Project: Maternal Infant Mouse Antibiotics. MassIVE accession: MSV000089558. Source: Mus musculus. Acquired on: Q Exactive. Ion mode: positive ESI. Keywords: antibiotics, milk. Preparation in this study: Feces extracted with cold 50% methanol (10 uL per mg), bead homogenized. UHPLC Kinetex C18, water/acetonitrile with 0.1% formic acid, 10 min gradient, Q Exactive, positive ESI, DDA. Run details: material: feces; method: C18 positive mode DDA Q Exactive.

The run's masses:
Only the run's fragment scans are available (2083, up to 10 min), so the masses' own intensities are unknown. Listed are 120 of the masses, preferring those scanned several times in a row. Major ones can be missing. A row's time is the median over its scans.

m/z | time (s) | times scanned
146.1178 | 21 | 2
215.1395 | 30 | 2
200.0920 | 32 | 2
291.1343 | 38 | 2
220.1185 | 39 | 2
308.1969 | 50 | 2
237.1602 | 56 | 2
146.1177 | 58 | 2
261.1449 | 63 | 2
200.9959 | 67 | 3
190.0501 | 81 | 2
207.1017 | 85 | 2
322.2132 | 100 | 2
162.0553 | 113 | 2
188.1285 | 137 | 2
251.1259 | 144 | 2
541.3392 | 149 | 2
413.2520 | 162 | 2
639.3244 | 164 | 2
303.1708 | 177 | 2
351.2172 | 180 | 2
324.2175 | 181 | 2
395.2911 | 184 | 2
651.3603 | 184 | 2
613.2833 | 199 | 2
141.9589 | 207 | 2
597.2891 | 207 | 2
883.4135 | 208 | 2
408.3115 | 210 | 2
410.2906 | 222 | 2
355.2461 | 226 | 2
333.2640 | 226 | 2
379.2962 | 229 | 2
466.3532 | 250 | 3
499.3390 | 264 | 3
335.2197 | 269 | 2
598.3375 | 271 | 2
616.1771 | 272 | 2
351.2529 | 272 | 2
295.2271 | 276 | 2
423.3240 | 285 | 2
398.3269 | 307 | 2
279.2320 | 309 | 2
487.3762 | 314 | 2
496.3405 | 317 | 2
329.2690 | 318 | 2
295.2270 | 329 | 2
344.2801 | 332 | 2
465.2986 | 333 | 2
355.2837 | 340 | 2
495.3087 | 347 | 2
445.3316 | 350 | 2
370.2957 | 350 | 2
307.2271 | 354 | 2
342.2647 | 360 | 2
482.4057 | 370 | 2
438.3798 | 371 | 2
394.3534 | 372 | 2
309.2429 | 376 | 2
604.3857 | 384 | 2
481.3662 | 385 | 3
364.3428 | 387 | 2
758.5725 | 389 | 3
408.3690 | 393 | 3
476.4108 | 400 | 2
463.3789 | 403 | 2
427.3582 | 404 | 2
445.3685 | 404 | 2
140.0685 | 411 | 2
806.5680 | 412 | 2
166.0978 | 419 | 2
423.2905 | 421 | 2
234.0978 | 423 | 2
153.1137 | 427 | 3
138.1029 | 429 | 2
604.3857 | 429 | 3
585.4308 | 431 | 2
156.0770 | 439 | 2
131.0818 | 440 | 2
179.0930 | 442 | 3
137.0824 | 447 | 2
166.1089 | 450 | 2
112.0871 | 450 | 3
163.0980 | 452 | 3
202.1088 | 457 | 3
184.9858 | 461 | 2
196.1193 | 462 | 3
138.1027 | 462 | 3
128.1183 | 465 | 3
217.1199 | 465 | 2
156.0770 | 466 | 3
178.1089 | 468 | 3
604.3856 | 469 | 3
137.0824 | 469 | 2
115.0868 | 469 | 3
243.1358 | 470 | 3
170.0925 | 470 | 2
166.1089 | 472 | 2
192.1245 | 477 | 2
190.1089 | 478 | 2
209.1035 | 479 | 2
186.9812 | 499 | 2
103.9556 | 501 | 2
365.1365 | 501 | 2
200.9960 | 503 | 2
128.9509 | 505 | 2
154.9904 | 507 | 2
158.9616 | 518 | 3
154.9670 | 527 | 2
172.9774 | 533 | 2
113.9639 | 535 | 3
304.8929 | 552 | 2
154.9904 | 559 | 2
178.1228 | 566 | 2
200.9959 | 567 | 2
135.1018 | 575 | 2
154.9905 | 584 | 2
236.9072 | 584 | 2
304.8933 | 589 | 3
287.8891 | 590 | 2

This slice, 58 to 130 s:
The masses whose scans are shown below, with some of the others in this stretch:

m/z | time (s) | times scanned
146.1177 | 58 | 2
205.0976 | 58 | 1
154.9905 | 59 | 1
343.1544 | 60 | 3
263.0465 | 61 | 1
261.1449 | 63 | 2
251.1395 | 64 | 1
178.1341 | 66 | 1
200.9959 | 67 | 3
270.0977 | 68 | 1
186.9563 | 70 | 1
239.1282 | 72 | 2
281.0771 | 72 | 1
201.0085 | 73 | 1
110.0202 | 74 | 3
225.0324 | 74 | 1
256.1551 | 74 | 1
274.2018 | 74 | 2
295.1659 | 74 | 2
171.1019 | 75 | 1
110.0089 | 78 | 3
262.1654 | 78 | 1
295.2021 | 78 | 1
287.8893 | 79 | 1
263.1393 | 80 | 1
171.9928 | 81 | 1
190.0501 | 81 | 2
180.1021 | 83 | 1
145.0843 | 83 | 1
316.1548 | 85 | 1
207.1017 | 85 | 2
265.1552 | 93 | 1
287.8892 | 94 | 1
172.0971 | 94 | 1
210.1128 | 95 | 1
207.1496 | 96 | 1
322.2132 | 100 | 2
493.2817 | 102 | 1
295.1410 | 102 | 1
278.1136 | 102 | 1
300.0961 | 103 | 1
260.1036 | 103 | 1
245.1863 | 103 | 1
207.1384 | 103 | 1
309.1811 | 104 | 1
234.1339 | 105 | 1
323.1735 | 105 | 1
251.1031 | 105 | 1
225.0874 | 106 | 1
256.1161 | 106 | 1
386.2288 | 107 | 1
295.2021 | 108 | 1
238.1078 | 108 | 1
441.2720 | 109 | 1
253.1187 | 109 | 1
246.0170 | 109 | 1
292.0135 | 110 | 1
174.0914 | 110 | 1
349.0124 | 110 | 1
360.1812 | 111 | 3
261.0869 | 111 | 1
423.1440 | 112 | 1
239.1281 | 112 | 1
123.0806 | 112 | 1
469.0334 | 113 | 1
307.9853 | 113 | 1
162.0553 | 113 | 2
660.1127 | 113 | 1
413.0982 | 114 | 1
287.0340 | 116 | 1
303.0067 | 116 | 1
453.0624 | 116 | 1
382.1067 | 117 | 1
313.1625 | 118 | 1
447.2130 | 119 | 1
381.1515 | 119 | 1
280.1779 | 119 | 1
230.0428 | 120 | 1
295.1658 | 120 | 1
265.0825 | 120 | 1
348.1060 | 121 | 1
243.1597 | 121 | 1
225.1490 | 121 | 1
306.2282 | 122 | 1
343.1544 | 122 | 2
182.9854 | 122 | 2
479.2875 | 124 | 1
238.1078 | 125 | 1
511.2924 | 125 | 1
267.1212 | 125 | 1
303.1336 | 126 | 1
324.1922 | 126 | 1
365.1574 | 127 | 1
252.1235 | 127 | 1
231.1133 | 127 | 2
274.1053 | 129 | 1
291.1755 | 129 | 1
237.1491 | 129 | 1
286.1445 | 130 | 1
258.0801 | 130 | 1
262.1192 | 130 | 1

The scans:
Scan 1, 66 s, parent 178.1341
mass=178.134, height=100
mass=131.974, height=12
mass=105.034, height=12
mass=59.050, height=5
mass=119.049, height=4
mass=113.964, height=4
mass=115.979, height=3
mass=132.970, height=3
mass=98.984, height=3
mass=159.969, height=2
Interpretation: Ion formula probably C10H16N3+. This ion alone may not settle the call.

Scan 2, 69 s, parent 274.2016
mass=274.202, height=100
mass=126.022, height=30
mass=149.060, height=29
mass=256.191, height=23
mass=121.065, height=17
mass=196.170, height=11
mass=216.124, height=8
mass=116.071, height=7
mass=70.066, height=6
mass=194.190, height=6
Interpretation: Ion C14H28NO4+, likely [M+H]+ of C14H27NO4; structure open. Confidence 0.79.
Assigned peaks: m/z 70.066 C4H8N+; m/z 116.071 C5H10NO2+ (C9H18O2 lost); m/z 121.065 C8H9O+; m/z 149.060 C9H9O2+; m/z 194.190 C13H24N+ (CH4O4 lost); m/z 196.170 C12H22NO+ (C2H6O3 lost); m/z 216.124 C10H18NO4+ (C4H10 lost); m/z 256.191 C14H26NO3+ (H2O lost); m/z 274.202 precursor
Ranked candidates for C14H27NO4 [M+H]+: CC1NC(CCCCCC(O)CC(=O)O)CCC1O (in silico) (0.12); CCCC(O)CC1CCCC(CC(O)CC(=O)O)N1 (in silico) (0.03); other (0.85)

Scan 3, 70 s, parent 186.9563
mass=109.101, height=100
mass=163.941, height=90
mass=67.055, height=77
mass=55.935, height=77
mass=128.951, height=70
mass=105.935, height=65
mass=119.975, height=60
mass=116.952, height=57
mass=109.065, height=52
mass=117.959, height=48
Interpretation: Reads as inorganic or metal-containing ion. Confidence 0.80.

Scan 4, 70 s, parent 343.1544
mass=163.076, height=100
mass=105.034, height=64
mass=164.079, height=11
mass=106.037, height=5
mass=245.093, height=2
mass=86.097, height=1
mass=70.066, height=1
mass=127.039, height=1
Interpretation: Tentatively Di(propylene glycol) dibenzoate, CC(COCC(C)OC(=O)c1ccccc1)OC(=O)c1ccccc1 (C20H22O5, [M+H]+). Confidence 0.61. Likely class: Benzene and substituted derivatives.
Assigned peaks: m/z 105.034 C7H5O+; m/z 163.076 C10H11O2+ (C10H12O3 lost)
Ranked candidates for C20H22O5 [M+H]+: Di(propylene glycol) dibenzoate, CC(COCC(C)OC(=O)c1ccccc1)OC(=O)c1ccccc1 (0.61); 2-(2-benzoyloxypropoxy)propyl benzoate, CC(COC(=O)c1ccccc1)OCC(C)OC(=O)c1ccccc1 (0.11); 3-(3-benzoyloxypropoxy)propyl benzoate, O=C(OCCCOCCCOC(=O)c1ccccc1)c1ccccc1 (0.10); 2-(1-benzoyloxypropan-2-yloxy)propyl benzoate, CC(COC(=O)c1ccccc1)OC(C)COC(=O)c1ccccc1 (0.09); other (0.09)

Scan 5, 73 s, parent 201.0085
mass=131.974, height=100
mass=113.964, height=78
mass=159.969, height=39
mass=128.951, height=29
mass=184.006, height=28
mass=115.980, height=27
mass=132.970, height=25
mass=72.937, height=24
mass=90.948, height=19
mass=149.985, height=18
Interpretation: Reads as inorganic or metal-containing ion. Confidence 0.80.

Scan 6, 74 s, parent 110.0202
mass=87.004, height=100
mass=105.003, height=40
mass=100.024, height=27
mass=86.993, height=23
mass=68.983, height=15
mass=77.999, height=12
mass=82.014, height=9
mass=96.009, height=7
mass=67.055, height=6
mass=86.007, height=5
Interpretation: Reads as inorganic or metal-containing ion. Confidence 0.65.

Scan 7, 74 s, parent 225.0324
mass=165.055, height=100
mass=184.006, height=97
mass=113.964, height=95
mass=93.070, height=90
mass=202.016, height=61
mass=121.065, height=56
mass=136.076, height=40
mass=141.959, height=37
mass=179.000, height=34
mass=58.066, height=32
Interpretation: Low-mass fragments fit 121.065 C8H9O+, 93.070 C7H9+.

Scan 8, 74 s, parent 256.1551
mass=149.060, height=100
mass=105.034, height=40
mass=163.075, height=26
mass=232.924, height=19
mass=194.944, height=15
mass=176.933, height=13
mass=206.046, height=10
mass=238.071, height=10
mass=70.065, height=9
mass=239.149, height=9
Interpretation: Ion C13H22NO4+, likely [M+NH4]+ of C13H18O4; structure open. Some main peaks are unassigned, so the spectrum may be mixed.

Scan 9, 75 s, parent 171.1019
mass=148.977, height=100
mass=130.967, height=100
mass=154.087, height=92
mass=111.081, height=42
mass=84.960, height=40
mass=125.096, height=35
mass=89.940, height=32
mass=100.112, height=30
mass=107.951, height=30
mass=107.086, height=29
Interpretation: Ion C9H15O3+, likely [M+H]+ of C9H14O3; structure open. Some main peaks are unassigned, so the spectrum may be mixed.

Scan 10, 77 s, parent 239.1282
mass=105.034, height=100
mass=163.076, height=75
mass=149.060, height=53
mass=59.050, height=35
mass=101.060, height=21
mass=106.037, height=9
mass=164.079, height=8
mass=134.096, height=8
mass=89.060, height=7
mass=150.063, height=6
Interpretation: Ion C13H19O4+, likely [M+H]+ of C13H18O4; structure open. Confidence 0.70.
Assigned peaks: m/z 59.050 C3H7O+ (C10H12O3 lost); m/z 89.060 C4H9O2+ (C9H10O2 lost); m/z 101.060 C5H9O2+ (C8H10O2 lost); m/z 105.034 C7H5O+ (C6H14O3 lost); m/z 149.060 C9H9O2+ (C4H10O2 lost); m/z 163.076 C10H11O2+ (C3H8O2 lost)

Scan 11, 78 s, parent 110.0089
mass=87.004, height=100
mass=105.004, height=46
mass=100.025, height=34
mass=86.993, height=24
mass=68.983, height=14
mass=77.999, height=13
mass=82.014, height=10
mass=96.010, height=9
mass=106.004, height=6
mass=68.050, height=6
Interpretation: Likely magnesium adduct ion: MgC3H4NO2+. Confidence 0.94.

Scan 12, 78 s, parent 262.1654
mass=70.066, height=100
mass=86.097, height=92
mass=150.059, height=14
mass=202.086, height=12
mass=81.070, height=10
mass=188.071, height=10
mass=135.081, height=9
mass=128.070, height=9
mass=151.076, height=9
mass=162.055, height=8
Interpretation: Ion C12H24NO5+, likely [M+H]+ of C12H23NO5; structure open. Confidence 0.87. Likely class: Carboxylic acids and derivatives. This scan alone may not settle the call.
Assigned peaks: m/z 70.066 C4H8N+ (C8H16O5 lost); m/z 81.070 C6H9+ (C6H15NO5 lost); m/z 86.097 C5H12N+ (C7H12O5 lost); m/z 128.070 C6H10NO2+ (C6H14O3 lost); m/z 135.081 C9H11O+; m/z 151.076 C9H11O2+
Ranked candidates for C12H23NO5 [M+H]+: CC(C)CC(NC(=O)C(O)C(C)(C)CO)C(=O)O (0.11); CCC(C)C(NC(=O)C(O)C(C)(C)CO)C(=O)O (in silico) (0.04); other (0.85)

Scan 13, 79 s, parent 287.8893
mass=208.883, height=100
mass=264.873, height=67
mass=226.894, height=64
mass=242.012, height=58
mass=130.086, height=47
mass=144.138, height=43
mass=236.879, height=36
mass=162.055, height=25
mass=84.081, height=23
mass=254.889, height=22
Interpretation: Reads as inorganic or metal-containing ion. Confidence 0.80.

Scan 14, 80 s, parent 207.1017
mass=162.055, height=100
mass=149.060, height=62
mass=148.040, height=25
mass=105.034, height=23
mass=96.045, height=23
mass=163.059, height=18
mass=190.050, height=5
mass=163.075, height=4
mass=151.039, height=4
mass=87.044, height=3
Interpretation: Ion C12H15O3+, likely [M+H]+ of C12H14O3; structure open. Some main peaks are unassigned, so the spectrum may be mixed.

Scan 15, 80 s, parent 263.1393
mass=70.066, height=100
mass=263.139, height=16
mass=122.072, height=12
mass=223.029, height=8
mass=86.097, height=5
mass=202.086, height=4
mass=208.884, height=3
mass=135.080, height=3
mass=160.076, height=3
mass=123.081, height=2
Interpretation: Tentatively Prolylyphenylalanine, O=C(O)C(Cc1ccccc1)NC(=O)C1CCCN1 or a related isomer (C14H18N2O3, [M+H]+). Confidence 0.69. Likely class: Carboxylic acids and derivatives.
Assigned peaks: m/z 70.066 C4H8N+ (C10H11NO3 lost); m/z 86.097 C5H12N+ (C9H7NO3 lost); m/z 202.086 C12H12NO2+ (C2H7NO lost); m/z 263.139 precursor

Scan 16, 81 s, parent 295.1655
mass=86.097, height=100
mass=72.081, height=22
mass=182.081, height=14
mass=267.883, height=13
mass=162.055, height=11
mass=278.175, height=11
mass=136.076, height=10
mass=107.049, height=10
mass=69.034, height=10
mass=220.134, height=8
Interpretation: [M+H]+ of C15H22N2O4; probably H-Leu-Tyr-OH, CC(C)CC(N)C(=O)NC(Cc1ccc(O)cc1)C(=O)O or a near isomer. Confidence 0.73. Likely class: Carboxylic acids and derivatives.
Assigned peaks: m/z 69.034 C4H5O+; m/z 72.081 C4H10N+; m/z 86.097 C5H12N+; m/z 107.049 C7H7O+ (C8H16N2O3 lost); m/z 136.076 C8H10NO+ (C7H13NO3 lost); m/z 162.055 C9H8NO2+ (C6H15NO2 lost); m/z 182.081 C9H12NO3+ (C6H11NO lost); m/z 220.134 C13H18NO2+ (C2H5NO2 lost)
Ranked candidates for C15H22N2O4 [M+H]+: H-Leu-Tyr-OH, CC(C)CC(N)C(=O)NC(Cc1ccc(O)cc1)C(=O)O (0.18); Ile-Tyr, CCC(C)C(N)C(=O)NC(Cc1ccc(O)cc1)C(=O)O (0.08); other (0.74)

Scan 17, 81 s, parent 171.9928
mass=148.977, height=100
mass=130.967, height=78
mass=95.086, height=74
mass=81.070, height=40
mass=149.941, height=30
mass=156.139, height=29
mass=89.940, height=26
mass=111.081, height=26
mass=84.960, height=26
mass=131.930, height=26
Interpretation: Likely iron adduct ion: FeC4H8N2O2+. Confidence 0.97.

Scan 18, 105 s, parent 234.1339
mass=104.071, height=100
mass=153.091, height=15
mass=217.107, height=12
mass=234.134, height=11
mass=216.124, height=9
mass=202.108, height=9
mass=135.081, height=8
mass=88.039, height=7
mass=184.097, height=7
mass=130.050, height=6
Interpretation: Tentatively Methyl pantothenate, COC(=O)CCNC(=O)C(O)C(C)(C)CO or a related isomer (C10H19NO5, [M+H]+). Confidence 0.51.
Assigned peaks: m/z 88.039 C3H6NO2+ (C7H14O3 lost); m/z 104.071 C4H10NO2+ (C6H10O3 lost); m/z 130.050 C5H8NO3+ (C5H12O2 lost); m/z 135.081 C9H11O+; m/z 153.091 C9H13O2+; m/z 184.097 C9H14NO3+; m/z 202.108 C9H16NO4+ (CH4O lost); m/z 216.124 C10H18NO4+ (H2O lost); m/z 217.107 C10H17O5+ (NH3 lost); m/z 234.134 precursor
Ranked candidates for C10H19NO5 [M+H]+: Methyl pantothenate, COC(=O)CCNC(=O)C(O)C(C)(C)CO (0.43); other (0.57)

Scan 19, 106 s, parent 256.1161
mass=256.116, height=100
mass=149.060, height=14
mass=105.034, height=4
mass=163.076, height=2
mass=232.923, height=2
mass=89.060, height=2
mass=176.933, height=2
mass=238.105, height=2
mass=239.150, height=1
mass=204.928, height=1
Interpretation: Elutes with scan 18, and together they fit one molecule, C10H19NO5, as [M+H]+ there and [M+Na]+ here. The ion is then C10H19NNaO5+.
Assigned peaks: m/z 89.060 C4H9O2+ (C6H10NNaO3 lost); m/z 105.034 C7H5O+; m/z 149.060 C9H9O2+; m/z 163.076 C10H11O2+; m/z 238.105 C10H17NNaO4+ (H2O lost); m/z 256.116 precursor

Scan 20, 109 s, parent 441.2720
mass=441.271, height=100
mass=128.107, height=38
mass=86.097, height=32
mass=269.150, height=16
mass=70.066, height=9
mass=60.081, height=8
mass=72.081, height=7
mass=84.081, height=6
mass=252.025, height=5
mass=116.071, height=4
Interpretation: Low-mass fragments fit 128.107 C7H14NO+, 116.071 C5H10NO2+, 86.097 C5H12N+, 84.081 C5H10N+, 72.081 C4H10N+, 70.066 C4H8N+, 60.081 C3H10N+. Possible markers: 86.097 (leucine or isoleucine immonium), 84.081 (lysine or pipecolate immonium), 70.066 (proline immonium).

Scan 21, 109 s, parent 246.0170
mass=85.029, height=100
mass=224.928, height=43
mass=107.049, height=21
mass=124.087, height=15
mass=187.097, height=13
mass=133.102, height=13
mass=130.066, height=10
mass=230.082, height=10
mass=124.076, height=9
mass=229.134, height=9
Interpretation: Ion formula probably C10H9KNO4+. This ion alone may not settle the call. Confidence 0.72.
Assigned peaks: m/z 85.029 C4H5O2+ (C6H4KNO2 lost); m/z 107.049 C7H7O+ (C3H2KNO3 lost)

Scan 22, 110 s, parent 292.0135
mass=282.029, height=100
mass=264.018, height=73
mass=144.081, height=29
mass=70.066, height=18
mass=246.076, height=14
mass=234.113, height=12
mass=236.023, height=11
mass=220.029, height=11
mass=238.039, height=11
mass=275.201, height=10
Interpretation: Mass differences fit CO to 264.018. Low-mass fragments fit 70.066 C4H8N+. Possible markers: 70.066 (proline immonium).

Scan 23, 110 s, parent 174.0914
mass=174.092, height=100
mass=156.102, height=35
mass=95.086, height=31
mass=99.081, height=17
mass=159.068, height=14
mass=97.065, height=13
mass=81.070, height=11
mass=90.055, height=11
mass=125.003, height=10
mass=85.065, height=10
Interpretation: The ion is C11H12NO+.

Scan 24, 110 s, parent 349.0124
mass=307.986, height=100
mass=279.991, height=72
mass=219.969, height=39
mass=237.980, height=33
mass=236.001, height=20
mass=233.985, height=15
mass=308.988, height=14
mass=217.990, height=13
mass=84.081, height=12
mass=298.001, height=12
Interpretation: Mass differences fit C5H7NO3 to 219.969. Low-mass fragments fit 84.081 C5H10N+.

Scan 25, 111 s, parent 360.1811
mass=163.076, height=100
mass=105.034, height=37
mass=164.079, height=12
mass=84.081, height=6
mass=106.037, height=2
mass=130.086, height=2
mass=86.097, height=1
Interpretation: Tentatively Di(propylene glycol) dibenzoate, CC(COCC(C)OC(=O)c1ccccc1)OC(=O)c1ccccc1 (C20H22O5, [M+NH4]+). Confidence 0.63.
Assigned peaks: m/z 105.034 C7H5O+; m/z 163.076 C10H11O2+ (C10H15NO3 lost)
Ranked candidates for C20H22O5 [M+NH4]+: Di(propylene glycol) dibenzoate, CC(COCC(C)OC(=O)c1ccccc1)OC(=O)c1ccccc1 (0.63); 2-(2-benzoyloxypropoxy)propyl benzoate, CC(COC(=O)c1ccccc1)OCC(C)OC(=O)c1ccccc1 (0.14); 2-(1-benzoyloxypropan-2-yloxy)propyl benzoate, CC(COC(=O)c1ccccc1)OC(C)COC(=O)c1ccccc1 (0.06); 3-(3-benzoyloxypropoxy)propyl benzoate, O=C(OCCCOCCCOC(=O)c1ccccc1)c1ccccc1 (0.04); other (0.13)

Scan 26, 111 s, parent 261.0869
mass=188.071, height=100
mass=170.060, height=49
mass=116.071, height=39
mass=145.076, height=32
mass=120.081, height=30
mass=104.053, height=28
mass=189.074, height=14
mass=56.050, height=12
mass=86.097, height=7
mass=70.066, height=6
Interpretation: Tentatively O=C(O)C1Cc2c([nH]c3ccccc23)C(C(=O)O)N1 (C13H12N2O4, [M+H]+). Confidence 0.53.
Assigned peaks: m/z 56.050 C3H6N+; m/z 70.066 C4H8N+ (C9H5NO4 lost); m/z 120.081 C8H10N+ (C5H3NO4 lost); m/z 145.076 C9H9N2+ (C4H4O4 lost); m/z 170.060 C11H8NO+ (C2H5NO3 lost); m/z 188.071 C11H10NO2+ (C2H3NO2 lost)
Ranked candidates for C13H12N2O4 [M+H]+: O=C(O)C1Cc2c([nH]c3ccccc23)C(C(=O)O)N1 (0.53); O=CC(=O)NC(Cc1c[nH]c2ccccc12)C(=O)O (in silico) (0.03); other (0.44)

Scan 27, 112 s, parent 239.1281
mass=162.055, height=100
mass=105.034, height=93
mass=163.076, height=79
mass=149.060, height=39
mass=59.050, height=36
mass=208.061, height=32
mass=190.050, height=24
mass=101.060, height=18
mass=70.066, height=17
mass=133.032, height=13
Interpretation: Low-mass fragments fit 101.060 C5H9O2+, 70.066 C4H8N+, 59.050 C3H7O+. Possible markers: 70.066 (proline immonium).

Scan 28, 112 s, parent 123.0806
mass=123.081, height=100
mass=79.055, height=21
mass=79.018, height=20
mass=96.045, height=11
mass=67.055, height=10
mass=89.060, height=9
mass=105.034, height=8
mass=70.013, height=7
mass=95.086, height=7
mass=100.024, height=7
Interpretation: Ion C8H11O+, likely [M+H]+ of C8H10O; structure open.

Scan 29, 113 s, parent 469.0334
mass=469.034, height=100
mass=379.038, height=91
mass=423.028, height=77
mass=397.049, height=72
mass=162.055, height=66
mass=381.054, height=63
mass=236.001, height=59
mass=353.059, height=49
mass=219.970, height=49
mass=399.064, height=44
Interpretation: Mass differences fit CH2O2 to 423.028.

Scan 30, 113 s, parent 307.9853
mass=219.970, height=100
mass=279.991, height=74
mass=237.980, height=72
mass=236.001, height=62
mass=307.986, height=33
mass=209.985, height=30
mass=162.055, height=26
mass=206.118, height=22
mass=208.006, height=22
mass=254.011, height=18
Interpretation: Likely iron adduct ion: FeC11H10NO6+. Confidence 0.86.

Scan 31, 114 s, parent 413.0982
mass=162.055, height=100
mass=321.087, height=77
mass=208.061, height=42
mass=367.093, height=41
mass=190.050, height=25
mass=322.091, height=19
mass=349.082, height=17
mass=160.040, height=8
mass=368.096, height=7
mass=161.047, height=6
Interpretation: Ion formula probably C20H17N2O8+. Confidence 0.65.
Assigned peaks: m/z 160.040 C9H6NO2+; m/z 162.055 C9H8NO2+; m/z 190.050 C10H8NO3+; m/z 208.061 C10H10NO4+; m/z 321.087 C18H13N2O4+ (C2H4O4 lost); m/z 349.082 C19H13N2O5+ (CH2O2 + H2O lost); m/z 367.093 C19H15N2O6+ (CH2O2 lost)

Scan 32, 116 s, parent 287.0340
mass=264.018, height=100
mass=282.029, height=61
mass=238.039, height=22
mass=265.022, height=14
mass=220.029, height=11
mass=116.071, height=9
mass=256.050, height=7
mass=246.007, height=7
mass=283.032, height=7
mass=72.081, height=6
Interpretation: Low-mass fragments fit 72.081 C4H10N+.

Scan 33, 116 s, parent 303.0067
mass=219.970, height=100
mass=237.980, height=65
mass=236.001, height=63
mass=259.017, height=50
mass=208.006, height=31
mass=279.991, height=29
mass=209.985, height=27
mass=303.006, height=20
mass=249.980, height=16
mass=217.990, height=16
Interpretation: Mass differences fit CO2 to 259.017.

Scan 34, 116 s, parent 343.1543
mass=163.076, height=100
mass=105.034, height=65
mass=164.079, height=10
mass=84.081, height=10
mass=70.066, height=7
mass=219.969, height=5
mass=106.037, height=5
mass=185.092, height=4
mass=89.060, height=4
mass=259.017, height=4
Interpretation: [M+H]+ of C20H22O5; probably Di(propylene glycol) dibenzoate, CC(COCC(C)OC(=O)c1ccccc1)OC(=O)c1ccccc1 or a near isomer. This scan alone may not settle the call. Confidence 0.84.
Assigned peaks: m/z 105.034 C7H5O+; m/z 163.076 C10H11O2+ (C10H12O3 lost)
Ranked candidates for C20H22O5 [M+H]+: Di(propylene glycol) dibenzoate, CC(COCC(C)OC(=O)c1ccccc1)OC(=O)c1ccccc1 (0.43); 2-(2-benzoyloxypropoxy)propyl benzoate, CC(COC(=O)c1ccccc1)OCC(C)OC(=O)c1ccccc1 (0.14); 3-(3-benzoyloxypropoxy)propyl benzoate, O=C(OCCCOCCCOC(=O)c1ccccc1)c1ccccc1 (0.07); 2-(1-benzoyloxypropan-2-yloxy)propyl benzoate, CC(COC(=O)c1ccccc1)OC(C)COC(=O)c1ccccc1 (0.04); other (0.32)

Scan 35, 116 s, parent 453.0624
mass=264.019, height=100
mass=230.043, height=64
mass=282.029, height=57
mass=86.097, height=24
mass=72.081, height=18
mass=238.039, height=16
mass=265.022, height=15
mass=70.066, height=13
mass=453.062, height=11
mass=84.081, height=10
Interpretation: Low-mass fragments fit 86.097 C5H12N+, 84.081 C5H10N+, 72.081 C4H10N+, 70.066 C4H8N+. Possible markers: 86.097 (leucine or isoleucine immonium).

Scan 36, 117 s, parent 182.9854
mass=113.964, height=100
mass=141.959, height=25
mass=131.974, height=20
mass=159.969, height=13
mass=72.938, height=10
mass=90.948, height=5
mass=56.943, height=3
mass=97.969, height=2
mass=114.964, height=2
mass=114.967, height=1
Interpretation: Reads as inorganic or metal-containing ion. Confidence 0.80.

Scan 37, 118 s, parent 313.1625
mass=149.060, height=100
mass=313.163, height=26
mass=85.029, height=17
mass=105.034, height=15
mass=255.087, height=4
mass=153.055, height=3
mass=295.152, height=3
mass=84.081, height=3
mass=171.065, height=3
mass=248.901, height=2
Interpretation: Candidate ion formulas, none certain: C14H26NaO6+ 0.09. Low-mass fragments fit 85.029 C4H5O2+.

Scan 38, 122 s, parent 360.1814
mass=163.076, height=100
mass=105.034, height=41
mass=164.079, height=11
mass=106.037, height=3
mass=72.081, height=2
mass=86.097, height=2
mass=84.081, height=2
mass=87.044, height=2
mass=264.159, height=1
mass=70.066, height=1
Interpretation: Tentatively Di(propylene glycol) dibenzoate, CC(COCC(C)OC(=O)c1ccccc1)OC(=O)c1ccccc1 (C20H22O5, [M+NH4]+). Confidence 0.63. Likely class: Benzene and substituted derivatives.
Assigned peaks: m/z 105.034 C7H5O+; m/z 163.076 C10H11O2+ (C10H15NO3 lost)
Ranked candidates for C20H22O5 [M+NH4]+: Di(propylene glycol) dibenzoate, CC(COCC(C)OC(=O)c1ccccc1)OC(=O)c1ccccc1 (0.63); 2-(2-benzoyloxypropoxy)propyl benzoate, CC(COC(=O)c1ccccc1)OCC(C)OC(=O)c1ccccc1 (0.14); 2-(1-benzoyloxypropan-2-yloxy)propyl benzoate, CC(COC(=O)c1ccccc1)OC(C)COC(=O)c1ccccc1 (0.06); 3-(3-benzoyloxypropoxy)propyl benzoate, O=C(OCCCOCCCOC(=O)c1ccccc1)c1ccccc1 (0.04); other (0.13)

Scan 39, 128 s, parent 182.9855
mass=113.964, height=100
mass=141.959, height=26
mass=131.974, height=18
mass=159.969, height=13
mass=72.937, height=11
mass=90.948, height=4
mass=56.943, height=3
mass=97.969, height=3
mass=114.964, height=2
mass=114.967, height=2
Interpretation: Reads as inorganic or metal-containing ion. Confidence 0.80.

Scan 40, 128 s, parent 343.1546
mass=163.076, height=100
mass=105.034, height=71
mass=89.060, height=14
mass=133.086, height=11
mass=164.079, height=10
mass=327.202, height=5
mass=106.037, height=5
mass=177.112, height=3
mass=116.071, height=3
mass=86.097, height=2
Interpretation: Tentatively Di(propylene glycol) dibenzoate, CC(COCC(C)OC(=O)c1ccccc1)OC(=O)c1ccccc1 (C20H22O5, [M+H]+). Confidence 0.59. Likely class: Benzene and substituted derivatives.
Assigned peaks: m/z 105.034 C7H5O+; m/z 163.076 C10H11O2+ (C10H12O3 lost)
Ranked candidates for C20H22O5 [M+H]+: Di(propylene glycol) dibenzoate, CC(COCC(C)OC(=O)c1ccccc1)OC(=O)c1ccccc1 (0.59); 2-(2-benzoyloxypropoxy)propyl benzoate, CC(COC(=O)c1ccccc1)OCC(C)OC(=O)c1ccccc1 (0.11); 3-(3-benzoyloxypropoxy)propyl benzoate, O=C(OCCCOCCCOC(=O)c1ccccc1)c1ccccc1 (0.10); 2-(1-benzoyloxypropan-2-yloxy)propyl benzoate, CC(COC(=O)c1ccccc1)OC(C)COC(=O)c1ccccc1 (0.09); other (0.11)

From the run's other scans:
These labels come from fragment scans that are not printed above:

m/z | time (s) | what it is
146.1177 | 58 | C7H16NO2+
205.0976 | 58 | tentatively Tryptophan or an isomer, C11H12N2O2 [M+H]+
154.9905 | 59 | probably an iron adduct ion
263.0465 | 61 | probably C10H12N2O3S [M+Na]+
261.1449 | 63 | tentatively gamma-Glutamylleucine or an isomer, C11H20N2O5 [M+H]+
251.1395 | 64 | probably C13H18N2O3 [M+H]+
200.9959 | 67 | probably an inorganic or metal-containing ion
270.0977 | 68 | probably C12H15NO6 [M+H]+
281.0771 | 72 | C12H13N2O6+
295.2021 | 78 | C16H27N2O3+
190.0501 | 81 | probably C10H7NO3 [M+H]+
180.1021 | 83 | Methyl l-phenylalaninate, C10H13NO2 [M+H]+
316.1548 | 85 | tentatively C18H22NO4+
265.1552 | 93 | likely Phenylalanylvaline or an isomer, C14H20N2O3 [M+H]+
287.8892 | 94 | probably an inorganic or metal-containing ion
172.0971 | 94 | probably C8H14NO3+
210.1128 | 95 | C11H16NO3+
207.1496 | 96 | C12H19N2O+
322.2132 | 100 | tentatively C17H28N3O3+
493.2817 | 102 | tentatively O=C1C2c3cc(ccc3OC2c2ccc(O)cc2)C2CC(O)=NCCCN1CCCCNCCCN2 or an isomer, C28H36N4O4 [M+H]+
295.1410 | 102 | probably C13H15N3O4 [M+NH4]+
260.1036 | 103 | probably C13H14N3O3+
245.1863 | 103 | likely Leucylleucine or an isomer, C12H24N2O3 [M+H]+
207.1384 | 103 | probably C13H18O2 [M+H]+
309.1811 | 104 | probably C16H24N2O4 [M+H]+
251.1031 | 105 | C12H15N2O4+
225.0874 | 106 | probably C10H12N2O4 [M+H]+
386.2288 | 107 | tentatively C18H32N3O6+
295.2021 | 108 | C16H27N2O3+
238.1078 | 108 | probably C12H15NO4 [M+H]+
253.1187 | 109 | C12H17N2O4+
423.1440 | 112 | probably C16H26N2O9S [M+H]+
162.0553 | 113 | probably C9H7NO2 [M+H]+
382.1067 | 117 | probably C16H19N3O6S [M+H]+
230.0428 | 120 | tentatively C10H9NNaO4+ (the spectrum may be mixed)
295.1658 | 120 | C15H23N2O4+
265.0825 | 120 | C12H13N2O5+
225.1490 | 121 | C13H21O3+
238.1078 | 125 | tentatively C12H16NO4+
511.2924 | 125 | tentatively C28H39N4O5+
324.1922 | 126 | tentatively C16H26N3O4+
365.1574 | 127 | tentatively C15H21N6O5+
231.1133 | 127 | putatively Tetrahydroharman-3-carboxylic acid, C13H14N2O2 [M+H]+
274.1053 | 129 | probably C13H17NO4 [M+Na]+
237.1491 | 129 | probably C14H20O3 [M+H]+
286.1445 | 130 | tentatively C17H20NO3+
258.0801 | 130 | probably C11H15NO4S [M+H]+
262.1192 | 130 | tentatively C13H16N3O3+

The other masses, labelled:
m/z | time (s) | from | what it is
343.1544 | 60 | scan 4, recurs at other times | tentatively Di(propylene glycol) dibenzoate, C20H22O5 [M+H]+, usually a lab contaminant (perhaps background, or a peak's tail)
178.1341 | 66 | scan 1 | tentatively C10H16N3+
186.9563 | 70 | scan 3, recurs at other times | probably an inorganic or metal-containing ion (perhaps background, or a peak's tail)
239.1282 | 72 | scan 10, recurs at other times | probably C13H18O4 [M+H]+ (perhaps background, or a peak's tail)
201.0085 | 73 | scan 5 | probably an inorganic or metal-containing ion
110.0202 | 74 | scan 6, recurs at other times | probably an inorganic or metal-containing ion (perhaps background, or a peak's tail)
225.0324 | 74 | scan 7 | unlabelled
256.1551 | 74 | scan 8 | probably C13H18O4 [M+NH4]+ (the spectrum may be mixed)
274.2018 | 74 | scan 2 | probably C14H27NO4 [M+H]+
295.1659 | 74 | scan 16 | likely H-Leu-Tyr-OH or an isomer, C15H22N2O4 [M+H]+
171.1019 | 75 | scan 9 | probably C9H14O3 [M+H]+ (the spectrum may be mixed)
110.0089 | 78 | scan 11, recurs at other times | probably a magnesium adduct ion (perhaps background, or a peak's tail)
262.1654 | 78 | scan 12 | probably C12H23NO5 [M+H]+
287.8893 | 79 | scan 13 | probably an inorganic or metal-containing ion
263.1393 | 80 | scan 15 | tentatively Prolylyphenylalanine or an isomer, C14H18N2O3 [M+H]+
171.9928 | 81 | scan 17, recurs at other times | probably an iron adduct ion (perhaps background, or a peak's tail)
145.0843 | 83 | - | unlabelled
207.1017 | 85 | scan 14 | probably C12H14O3 [M+H]+ (the spectrum may be mixed)
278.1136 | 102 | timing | probably [M+H]+ of the molecule that gives 295.1410 (C13H15N3O4)
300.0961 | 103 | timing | probably [M+Na]+ of the molecule that gives 295.1410 (C13H15N3O4)
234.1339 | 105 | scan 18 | tentatively Methyl pantothenate or an isomer, C10H19NO5 [M+H]+
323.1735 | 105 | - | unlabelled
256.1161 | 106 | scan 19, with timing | probably [M+Na]+ of the molecule that gives 234.1339 (tentatively Methyl pantothenate or an isomer)
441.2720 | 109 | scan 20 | unlabelled
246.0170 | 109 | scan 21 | tentatively C10H9KNO4+
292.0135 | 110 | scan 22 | unlabelled
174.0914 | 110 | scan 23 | probably C11H12NO+
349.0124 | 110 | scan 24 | unlabelled
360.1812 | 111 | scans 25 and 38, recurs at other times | tentatively Di(propylene glycol) dibenzoate, C20H22O5 [M+NH4]+, usually a lab contaminant (perhaps background, or a peak's tail)
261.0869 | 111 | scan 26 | tentatively O=C(O)C1Cc2c([nH]c3ccccc23)C(C(=O)O)N1, C13H12N2O4 [M+H]+
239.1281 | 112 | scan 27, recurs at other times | unlabelled (perhaps background, or a peak's tail)
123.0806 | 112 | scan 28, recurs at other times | probably C8H10O [M+H]+ (perhaps background, or a peak's tail)
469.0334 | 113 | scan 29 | unlabelled
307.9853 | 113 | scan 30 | probably an iron adduct ion
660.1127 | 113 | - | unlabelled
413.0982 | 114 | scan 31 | tentatively C20H17N2O8+
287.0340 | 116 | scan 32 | unlabelled
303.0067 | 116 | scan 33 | unlabelled
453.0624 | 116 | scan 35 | unlabelled
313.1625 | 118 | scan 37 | unlabelled
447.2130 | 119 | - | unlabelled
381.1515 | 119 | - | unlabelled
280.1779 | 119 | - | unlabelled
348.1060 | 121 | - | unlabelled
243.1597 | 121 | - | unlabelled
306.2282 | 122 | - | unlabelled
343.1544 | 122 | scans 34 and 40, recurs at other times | likely Di(propylene glycol) dibenzoate or an isomer, C20H22O5 [M+H]+, usually a lab contaminant (perhaps background, or a peak's tail)
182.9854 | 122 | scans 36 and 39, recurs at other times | probably an inorganic or metal-containing ion (perhaps background, or a peak's tail)
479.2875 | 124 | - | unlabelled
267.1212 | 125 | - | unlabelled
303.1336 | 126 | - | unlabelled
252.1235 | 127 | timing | probably [M+H]+ of the molecule that gives 274.1053 (C13H17NO4)
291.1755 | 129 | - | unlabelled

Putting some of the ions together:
- At 102 s, 3 masses probably come from one molecule, C13H15N3O4: 295.1410 [M+NH4]+, 278.1136 [M+H]+ and 300.0961 [M+Na]+.
- At 105 s, 2 masses probably come from one molecule, tentatively Methyl pantothenate or an isomer (C10H19NO5): 234.1339 [M+H]+ and 256.1161 [M+Na]+.
- At 129 s, 2 masses probably come from one molecule, C13H17NO4: 274.1053 [M+Na]+ and 252.1235 [M+H]+.